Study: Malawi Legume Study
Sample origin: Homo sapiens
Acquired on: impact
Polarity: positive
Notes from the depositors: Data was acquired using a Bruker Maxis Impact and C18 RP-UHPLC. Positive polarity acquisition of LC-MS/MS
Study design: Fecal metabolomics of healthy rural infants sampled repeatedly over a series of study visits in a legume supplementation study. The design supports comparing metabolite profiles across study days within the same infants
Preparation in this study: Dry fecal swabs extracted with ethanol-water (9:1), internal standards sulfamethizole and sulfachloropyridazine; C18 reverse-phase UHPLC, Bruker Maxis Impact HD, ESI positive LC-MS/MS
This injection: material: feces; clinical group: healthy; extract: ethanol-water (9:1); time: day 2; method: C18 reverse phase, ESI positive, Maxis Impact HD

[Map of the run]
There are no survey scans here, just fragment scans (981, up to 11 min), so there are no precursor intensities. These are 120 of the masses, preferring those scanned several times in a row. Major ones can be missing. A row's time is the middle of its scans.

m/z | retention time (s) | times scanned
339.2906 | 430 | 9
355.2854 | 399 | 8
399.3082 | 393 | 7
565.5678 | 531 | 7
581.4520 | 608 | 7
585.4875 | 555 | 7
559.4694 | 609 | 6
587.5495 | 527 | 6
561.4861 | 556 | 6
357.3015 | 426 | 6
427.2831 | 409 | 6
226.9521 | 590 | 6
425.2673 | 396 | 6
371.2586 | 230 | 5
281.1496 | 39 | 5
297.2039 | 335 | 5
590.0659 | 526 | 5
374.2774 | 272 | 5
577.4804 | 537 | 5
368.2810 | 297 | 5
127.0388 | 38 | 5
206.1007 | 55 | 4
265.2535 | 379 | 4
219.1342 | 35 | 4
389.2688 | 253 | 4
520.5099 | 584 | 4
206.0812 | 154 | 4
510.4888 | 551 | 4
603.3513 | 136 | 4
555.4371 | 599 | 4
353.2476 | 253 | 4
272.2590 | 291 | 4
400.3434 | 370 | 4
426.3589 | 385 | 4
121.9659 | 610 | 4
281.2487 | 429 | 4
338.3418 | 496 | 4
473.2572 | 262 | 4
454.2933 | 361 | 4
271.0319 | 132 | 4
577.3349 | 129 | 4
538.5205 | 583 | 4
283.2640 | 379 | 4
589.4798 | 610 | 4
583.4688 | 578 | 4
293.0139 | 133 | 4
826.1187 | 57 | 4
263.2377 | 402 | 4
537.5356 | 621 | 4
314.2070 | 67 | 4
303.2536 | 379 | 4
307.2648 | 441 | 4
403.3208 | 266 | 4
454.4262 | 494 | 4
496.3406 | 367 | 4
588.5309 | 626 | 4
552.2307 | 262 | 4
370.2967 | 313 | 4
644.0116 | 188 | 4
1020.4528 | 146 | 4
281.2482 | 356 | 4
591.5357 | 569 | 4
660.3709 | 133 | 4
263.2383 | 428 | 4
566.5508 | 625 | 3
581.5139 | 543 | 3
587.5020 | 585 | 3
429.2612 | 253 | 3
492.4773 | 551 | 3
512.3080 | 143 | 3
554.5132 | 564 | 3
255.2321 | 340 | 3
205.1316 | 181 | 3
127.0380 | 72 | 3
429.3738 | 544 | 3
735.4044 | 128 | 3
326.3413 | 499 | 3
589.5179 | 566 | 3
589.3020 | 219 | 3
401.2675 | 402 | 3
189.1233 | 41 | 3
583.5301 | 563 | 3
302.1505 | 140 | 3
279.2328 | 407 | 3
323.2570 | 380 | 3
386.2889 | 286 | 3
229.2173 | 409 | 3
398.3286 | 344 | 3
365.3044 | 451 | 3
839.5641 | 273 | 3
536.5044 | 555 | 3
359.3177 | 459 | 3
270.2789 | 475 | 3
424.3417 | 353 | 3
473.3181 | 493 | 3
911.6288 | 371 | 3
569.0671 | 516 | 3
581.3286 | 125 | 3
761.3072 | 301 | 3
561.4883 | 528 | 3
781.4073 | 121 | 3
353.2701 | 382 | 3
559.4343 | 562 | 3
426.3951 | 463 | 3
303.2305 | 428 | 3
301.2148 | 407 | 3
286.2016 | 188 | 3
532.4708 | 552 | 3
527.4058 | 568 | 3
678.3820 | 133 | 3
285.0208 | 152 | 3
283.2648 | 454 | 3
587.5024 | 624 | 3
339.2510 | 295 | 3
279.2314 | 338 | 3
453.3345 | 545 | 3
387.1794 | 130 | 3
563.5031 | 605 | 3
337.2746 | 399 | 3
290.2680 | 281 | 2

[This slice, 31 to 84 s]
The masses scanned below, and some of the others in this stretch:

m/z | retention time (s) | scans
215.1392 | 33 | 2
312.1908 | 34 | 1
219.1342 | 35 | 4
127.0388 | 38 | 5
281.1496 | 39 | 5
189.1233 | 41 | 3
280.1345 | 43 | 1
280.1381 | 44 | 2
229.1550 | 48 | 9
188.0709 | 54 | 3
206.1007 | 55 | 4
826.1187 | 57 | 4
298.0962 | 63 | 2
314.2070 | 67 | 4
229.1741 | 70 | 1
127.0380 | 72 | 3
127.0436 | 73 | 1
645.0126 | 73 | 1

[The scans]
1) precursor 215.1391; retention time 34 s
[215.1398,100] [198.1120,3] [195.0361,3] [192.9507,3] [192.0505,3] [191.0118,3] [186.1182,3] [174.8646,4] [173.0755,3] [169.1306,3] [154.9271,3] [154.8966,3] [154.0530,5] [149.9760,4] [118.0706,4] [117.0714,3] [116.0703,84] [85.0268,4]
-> C10H19N2O3+; most likely C10H18N2O3 as [M+H]+. No structure assigned. Class: Carboxylic acids and derivatives.
Possible structures for C10H18N2O3 [M+H]+ (probability): Valylproline, CC(C)C(N)C(=O)N1CCCC1C(=O)O (0.13); none of these (0.87)
Fragment ions: m/z 116.0703 C5H10NO2+; m/z 215.1398 C10H19N2O3+ precursor

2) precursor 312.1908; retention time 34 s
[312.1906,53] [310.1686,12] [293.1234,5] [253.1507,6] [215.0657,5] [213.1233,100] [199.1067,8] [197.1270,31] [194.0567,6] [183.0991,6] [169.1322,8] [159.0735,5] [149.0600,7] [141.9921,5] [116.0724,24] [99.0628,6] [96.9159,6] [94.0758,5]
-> Tentatively Val-pro-pro, CC(C)C(N)C(=O)N1CCCC1C(=O)N1CCCC1C(=O)O or a related isomer (C15H25N3O4, [M+H]+).
Fragment ions: m/z 149.0600 C9H9O2+; m/z 199.1067 C9H15N2O3+; m/z 213.1233 C10H17N2O3+; m/z 312.1906 C15H26N3O4+ precursor

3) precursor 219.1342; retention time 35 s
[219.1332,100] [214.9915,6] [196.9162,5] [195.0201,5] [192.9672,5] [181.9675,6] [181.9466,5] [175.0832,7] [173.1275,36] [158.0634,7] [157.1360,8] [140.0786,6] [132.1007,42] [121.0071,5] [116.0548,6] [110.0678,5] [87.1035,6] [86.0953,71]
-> Tentatively Serylleucine, CC(C)CC(NC(=O)C(N)CO)C(=O)O or a related isomer (C9H18N2O4, [M+H]+). Class: Carboxylic acids and derivatives. This scan alone may not settle the call.
Possible structures for C9H18N2O4 [M+H]+ (probability): Serylleucine, CC(C)CC(NC(=O)C(N)CO)C(=O)O (0.20); CC(C)CC(NC(=O)C(O)CN)C(=O)O (0.11); none of these (0.69)
Fragment ions: m/z 86.0953 C5H12N+; m/z 173.1275 C8H17N2O2+; m/z 219.1332 C9H19N2O4+ precursor

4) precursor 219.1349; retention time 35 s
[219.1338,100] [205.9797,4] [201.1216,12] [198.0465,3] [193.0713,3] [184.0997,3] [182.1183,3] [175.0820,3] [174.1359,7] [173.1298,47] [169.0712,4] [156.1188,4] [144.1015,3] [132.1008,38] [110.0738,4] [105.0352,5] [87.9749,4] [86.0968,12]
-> C9H19N2O4+; most likely C9H18N2O4 as [M+H]+. No structure assigned. Class: Carboxylic acids and derivatives. This scan alone may not settle the call.
Possible structures for C9H18N2O4 [M+H]+ (probability): Serylleucine, CC(C)CC(NC(=O)C(N)CO)C(=O)O (0.31); Ser-Ile, CCC(C)C(NC(=O)C(N)CO)C(=O)O (0.08); none of these (0.61)
Fragment ions: m/z 86.0968 C5H12N+; m/z 144.1015 C7H14NO2+; m/z 173.1298 C8H17N2O2+; m/z 219.1338 C9H19N2O4+ precursor

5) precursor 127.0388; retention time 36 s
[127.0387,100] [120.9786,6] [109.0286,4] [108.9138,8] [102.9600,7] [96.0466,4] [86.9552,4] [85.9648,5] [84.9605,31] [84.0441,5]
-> Ion formula probably C6H7O3+.

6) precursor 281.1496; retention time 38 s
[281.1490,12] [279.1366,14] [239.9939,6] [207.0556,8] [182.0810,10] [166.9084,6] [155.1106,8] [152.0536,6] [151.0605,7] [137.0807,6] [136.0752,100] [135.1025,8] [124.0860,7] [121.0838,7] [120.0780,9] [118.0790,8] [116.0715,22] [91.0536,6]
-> C14H21N2O4+; most likely C14H20N2O4 as [M+H]+. No structure assigned. Class: Carboxylic acids and derivatives.
Fragment ions: m/z 91.0536 C7H7+; m/z 116.0715 C5H10NO2+; m/z 135.1025 C6H15O3+; m/z 136.0752 C8H10NO+; m/z 182.0810 C9H12NO3+; m/z 281.1490 C14H21N2O4+ precursor

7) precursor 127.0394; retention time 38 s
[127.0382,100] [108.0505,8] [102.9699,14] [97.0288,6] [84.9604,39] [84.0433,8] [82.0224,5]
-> Reads as inorganic or metal-containing ion.

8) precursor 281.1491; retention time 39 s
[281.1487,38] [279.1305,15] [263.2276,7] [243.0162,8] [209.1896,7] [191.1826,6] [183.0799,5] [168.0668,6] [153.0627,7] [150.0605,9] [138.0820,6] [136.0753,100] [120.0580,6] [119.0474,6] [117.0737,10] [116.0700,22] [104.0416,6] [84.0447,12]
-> Ion formula probably C14H21N2O4+. Class: Carboxylic acids and derivatives.
Fragment ions: m/z 84.0447 C4H6NO+; m/z 116.0700 C5H10NO2+; m/z 136.0753 C8H10NO+; m/z 168.0668 C8H10NO3+; m/z 183.0799 C13H11O+; m/z 281.1487 C14H21N2O4+ precursor

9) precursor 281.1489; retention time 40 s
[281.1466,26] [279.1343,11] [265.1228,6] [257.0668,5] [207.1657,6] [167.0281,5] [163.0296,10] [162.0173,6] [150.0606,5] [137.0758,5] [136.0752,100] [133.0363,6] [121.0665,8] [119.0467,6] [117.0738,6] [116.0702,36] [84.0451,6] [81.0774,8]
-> C14H21N2O4+; most likely C14H20N2O4 as [M+H]+. No structure assigned. Class: Carboxylic acids and derivatives.
Fragment ions: m/z 84.0451 C4H6NO+; m/z 116.0702 C5H10NO2+; m/z 136.0752 C8H10NO+

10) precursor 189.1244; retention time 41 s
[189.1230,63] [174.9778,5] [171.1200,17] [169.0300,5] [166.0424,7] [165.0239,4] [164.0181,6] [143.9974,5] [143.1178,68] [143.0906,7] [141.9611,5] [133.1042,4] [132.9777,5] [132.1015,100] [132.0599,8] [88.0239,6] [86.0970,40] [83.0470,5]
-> [M+H]+ of C8H16N2O3; probably Gly-Leu, CC(C)CC(NC(=O)CN)C(=O)O or a near isomer. This scan alone may not settle the call.
Fragment ions: m/z 86.0970 C5H12N+; m/z 132.1015 C6H14NO2+; m/z 143.1178 C7H15N2O+; m/z 189.1230 C8H17N2O3+ precursor

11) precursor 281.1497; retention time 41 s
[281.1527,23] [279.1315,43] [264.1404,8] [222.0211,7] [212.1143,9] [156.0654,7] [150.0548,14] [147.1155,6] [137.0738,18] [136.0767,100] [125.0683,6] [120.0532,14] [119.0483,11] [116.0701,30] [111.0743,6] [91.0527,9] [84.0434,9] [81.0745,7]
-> C14H21N2O4+; most likely C14H20N2O4 as [M+H]+. No structure assigned. This scan alone may not settle the call.
Possible structures for C14H20N2O4 [M+H]+ (probability): Tyrosyl-Valine, CC(C)C(NC(=O)C(N)Cc1ccc(O)cc1)C(=O)O (0.08); CCCC(NC(=O)C(N)Cc1ccc(O)cc1)C(=O)O (in silico) (0.05); none of these (0.87)
Fragment ions: m/z 84.0434 C4H6NO+; m/z 116.0701 C5H10NO2+; m/z 119.0483 C8H7O+; m/z 136.0767 C8H10NO+; m/z 150.0548 C8H8NO2+; m/z 156.0654 C7H10NO3+; m/z 281.1527 C14H21N2O4+ precursor

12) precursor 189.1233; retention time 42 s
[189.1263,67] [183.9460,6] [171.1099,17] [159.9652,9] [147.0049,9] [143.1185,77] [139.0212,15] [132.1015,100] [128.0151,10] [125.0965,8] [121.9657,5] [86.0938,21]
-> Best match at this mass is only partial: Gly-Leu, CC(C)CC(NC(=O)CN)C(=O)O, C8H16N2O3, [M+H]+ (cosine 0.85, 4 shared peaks). Formula candidates: C8H17N2O3+, score 0.81. The first would be C8H16N2O3 as [M+H]+. Under C8H17N2O3+: peaks explained: 143.1185 C7H15N2O+, 132.1015 C6H14NO2+. Neutral losses: CH2O2 to 143.1185.

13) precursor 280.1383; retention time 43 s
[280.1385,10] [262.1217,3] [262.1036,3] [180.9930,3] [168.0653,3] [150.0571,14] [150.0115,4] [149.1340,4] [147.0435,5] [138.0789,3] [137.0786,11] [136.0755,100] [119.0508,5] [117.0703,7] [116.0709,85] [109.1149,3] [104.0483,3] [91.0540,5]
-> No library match. Formula candidates: C11H22NO7+, score 0.29; C15H22NO2S+, score 0.27. Fragments with one fitting formula: 117.0703 C9H9+, 116.0709 C5H10NO2+.

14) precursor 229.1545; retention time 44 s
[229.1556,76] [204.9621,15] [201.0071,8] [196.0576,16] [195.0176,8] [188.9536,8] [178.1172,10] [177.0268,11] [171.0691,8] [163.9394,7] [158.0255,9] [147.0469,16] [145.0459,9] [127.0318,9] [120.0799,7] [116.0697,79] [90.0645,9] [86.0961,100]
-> Ion formula probably C11H21N2O3+.
Possible structures for C11H20N2O3 [M+H]+ (probability): H-Ile-Pro-OH, CCC(C)C(N)C(=O)N1CCCC1C(=O)O (0.14); Leucylproline, CC(C)CC(N)C(=O)N1CCCC1C(=O)O (0.06); none of these (0.80)
Fragment ions: m/z 86.0961 C5H12N+; m/z 116.0697 C5H10NO2+; m/z 120.0799 C8H10N+; m/z 229.1556 C11H21N2O3+ precursor

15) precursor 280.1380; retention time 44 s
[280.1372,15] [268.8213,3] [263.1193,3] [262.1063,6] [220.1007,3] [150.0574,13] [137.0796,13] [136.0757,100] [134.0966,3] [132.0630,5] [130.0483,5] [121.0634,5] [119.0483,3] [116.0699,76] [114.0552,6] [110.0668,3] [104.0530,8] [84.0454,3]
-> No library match. Formula candidates: C15H22NO2S+, score 0.23. Fragments with one fitting formula: 116.0699 C5H10NO2+, 114.0552 C5H8NO2+.

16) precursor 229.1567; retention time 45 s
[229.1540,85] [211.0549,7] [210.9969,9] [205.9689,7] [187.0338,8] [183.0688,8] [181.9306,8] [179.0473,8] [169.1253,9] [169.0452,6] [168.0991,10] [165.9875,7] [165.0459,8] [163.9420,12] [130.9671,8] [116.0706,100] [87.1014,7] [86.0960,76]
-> C11H21N2O3+; most likely C11H20N2O3 as [M+H]+. No structure assigned. This scan alone may not settle the call.
Possible structures for C11H20N2O3 [M+H]+ (probability): H-Ile-Pro-OH, CCC(C)C(N)C(=O)N1CCCC1C(=O)O (0.16); Leucylproline, CC(C)CC(N)C(=O)N1CCCC1C(=O)O (0.11); none of these (0.73)
Fragment ions: m/z 86.0960 C5H12N+; m/z 116.0706 C5H10NO2+; m/z 229.1540 C11H21N2O3+ precursor

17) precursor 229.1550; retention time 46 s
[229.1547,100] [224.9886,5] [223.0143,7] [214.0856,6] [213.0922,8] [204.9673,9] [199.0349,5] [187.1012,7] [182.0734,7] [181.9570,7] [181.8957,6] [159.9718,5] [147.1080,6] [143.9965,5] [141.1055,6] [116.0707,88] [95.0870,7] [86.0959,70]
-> C11H21N2O3+; most likely C11H20N2O3 as [M+H]+. No structure assigned. Class: Carboxylic acids and derivatives. This scan alone may not settle the call.
Possible structures for C11H20N2O3 [M+H]+ (probability): H-Ile-Pro-OH, CCC(C)C(N)C(=O)N1CCCC1C(=O)O (0.09); Leucylproline, CC(C)CC(N)C(=O)N1CCCC1C(=O)O (0.07); none of these (0.84)
Fragment ions: m/z 86.0959 C5H12N+; m/z 95.0870 C7H11+; m/z 116.0707 C5H10NO2+; m/z 229.1547 C11H21N2O3+ precursor

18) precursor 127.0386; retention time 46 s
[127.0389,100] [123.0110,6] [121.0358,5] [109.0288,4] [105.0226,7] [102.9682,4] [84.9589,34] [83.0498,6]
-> Ion formula probably C6H7O3+.

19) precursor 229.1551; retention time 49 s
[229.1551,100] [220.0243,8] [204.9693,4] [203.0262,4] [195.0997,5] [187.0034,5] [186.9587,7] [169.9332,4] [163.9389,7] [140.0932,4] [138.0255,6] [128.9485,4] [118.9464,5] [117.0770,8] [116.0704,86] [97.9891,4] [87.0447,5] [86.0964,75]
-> C11H21N2O3+; most likely C11H20N2O3 as [M+H]+. No structure assigned. Class: Carboxylic acids and derivatives. This scan alone may not settle the call.
Possible structures for C11H20N2O3 [M+H]+ (probability): H-Ile-Pro-OH, CCC(C)C(N)C(=O)N1CCCC1C(=O)O (0.09); Leucylproline, CC(C)CC(N)C(=O)N1CCCC1C(=O)O (0.07); none of these (0.84)
Fragment ions: m/z 86.0964 C5H12N+; m/z 87.0447 C4H7O2+; m/z 116.0704 C5H10NO2+; m/z 229.1551 C11H21N2O3+ precursor

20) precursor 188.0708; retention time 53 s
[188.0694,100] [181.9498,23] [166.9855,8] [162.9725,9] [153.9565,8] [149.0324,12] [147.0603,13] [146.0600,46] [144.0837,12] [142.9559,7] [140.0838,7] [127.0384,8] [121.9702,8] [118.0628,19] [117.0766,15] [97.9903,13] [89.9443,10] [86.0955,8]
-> Ion formula C11H10NO2+; adduct and structure open.

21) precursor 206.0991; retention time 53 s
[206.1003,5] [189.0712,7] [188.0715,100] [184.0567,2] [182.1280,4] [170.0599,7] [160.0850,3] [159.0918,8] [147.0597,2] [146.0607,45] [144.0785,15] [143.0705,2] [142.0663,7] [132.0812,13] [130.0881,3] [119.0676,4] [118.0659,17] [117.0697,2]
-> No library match. No formula scored well. Fragments with one fitting formula: 132.0812 C9H10N+, 118.0659 C8H8N+.

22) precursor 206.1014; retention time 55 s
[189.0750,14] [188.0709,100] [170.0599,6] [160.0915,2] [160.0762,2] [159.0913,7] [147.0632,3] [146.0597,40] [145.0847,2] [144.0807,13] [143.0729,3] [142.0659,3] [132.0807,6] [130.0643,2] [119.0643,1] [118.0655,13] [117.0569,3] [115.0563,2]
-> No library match. No formula scored well. Fragments with one fitting formula: 144.0807 C10H10N+, 132.0807 C9H10N+, 118.0655 C8H8N+.

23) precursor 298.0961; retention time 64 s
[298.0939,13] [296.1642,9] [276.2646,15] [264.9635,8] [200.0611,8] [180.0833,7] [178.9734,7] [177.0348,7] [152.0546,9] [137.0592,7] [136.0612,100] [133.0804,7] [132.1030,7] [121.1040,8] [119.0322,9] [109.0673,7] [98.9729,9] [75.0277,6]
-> C11H16N5O3S+; most likely C11H15N5O3S as [M+H]+. No structure assigned. Class: 5'-deoxyribonucleosides.
Possible structures for C11H15N5O3S [M+H]+ (probability): 5'-methylthioadenosine, CSCC1OC(n2cnc3c(N)ncnc32)C(O)C1O (0.12); CSC1C(O)C(CO)OC1n1cnc2c(N)ncnc21 (0.05); none of these (0.83)
Fragment ions: m/z 75.0277 C3H7S+; m/z 133.0804 C5H13N2S+; m/z 136.0612 C5H6N5+; m/z 137.0592 C8H9O2+; m/z 200.0611 C6H10N5OS+; m/z 298.0939 C11H16N5O3S+ precursor

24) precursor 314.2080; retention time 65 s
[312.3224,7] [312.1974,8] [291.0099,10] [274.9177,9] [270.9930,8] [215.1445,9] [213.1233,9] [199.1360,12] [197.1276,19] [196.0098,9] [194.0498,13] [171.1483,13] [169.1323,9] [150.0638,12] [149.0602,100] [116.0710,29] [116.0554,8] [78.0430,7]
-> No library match. Formula candidates: C15H28N3O4+, score 0.08. Fragments with one fitting formula: 116.0710 C5H10NO2+.

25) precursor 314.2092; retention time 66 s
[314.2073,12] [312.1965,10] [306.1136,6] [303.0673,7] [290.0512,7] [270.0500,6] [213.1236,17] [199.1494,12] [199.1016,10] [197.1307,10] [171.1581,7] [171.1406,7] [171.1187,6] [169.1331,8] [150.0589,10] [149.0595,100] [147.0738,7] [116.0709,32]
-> Ion formula probably C15H28N3O4+. The call may need more than this one scan.
Possible structures for C15H27N3O4 [M+H]+ (probability): Pro-Val-Val, CC(C)C(NC(=O)C(NC(=O)C1CCCN1)C(C)C)C(=O)O (0.33); Val-Pro-Val, CC(C)C(N)C(=O)N1CCCC1C(=O)NC(C(=O)O)C(C)C (0.03); none of these (0.64)
Fragment ions: m/z 116.0709 C5H10NO2+; m/z 149.0595 C9H9O2+; m/z 169.1331 C9H17N2O+; m/z 213.1236 C10H17N2O3+; m/z 314.2073 C15H28N3O4+ precursor

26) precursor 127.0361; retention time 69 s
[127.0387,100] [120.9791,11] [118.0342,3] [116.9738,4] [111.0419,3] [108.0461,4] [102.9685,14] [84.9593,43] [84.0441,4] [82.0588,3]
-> Reads as inorganic or metal-containing ion.

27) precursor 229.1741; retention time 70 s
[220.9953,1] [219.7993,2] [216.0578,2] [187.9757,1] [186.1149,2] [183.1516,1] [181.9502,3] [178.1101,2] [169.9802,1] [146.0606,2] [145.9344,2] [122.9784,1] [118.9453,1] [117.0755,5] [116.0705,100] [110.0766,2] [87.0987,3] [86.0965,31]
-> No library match. No formula scored well. Fragments with one fitting formula: 86.0965 C5H12N+. Often a marker: 86.0965 (leucine or isoleucine immonium); isomers are possible.

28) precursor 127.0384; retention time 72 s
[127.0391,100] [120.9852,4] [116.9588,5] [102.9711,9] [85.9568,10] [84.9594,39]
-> Ion formula probably C6H7O3+. This scan alone may not settle the call.

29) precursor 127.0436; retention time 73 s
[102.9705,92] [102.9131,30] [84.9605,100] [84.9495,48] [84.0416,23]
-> Reads as inorganic or metal-containing ion. This scan alone may not settle the call.

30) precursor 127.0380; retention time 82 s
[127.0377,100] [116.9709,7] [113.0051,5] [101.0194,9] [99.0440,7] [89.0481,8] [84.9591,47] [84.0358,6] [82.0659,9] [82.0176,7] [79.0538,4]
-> Ion formula probably C6H7O3+. This scan alone may not settle the call.

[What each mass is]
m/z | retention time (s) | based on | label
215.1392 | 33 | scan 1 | probably C10H18N2O3 [M+H]+
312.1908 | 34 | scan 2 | tentatively Val-pro-pro or an isomer, C15H25N3O4 [M+H]+
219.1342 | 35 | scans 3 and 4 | tentatively Serylleucine or an isomer, C9H18N2O4 [M+H]+
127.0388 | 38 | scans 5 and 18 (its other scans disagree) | tentatively C6H7O3+
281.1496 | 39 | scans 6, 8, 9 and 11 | probably C14H20N2O4 [M+H]+
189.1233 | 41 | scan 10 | likely Gly-Leu or an isomer, C8H16N2O3 [M+H]+
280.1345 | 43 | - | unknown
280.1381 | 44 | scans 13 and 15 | unknown
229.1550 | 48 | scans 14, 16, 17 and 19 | probably C11H20N2O3 [M+H]+
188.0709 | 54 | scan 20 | probably C11H10NO2+
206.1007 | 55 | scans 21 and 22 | unknown
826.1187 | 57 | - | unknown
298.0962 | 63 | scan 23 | probably C11H15N5O3S [M+H]+
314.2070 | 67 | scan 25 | tentatively C15H28N3O4+
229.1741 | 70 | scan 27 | unknown
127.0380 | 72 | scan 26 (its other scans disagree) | probably an inorganic or metal-containing ion
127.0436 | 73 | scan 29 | probably an inorganic or metal-containing ion
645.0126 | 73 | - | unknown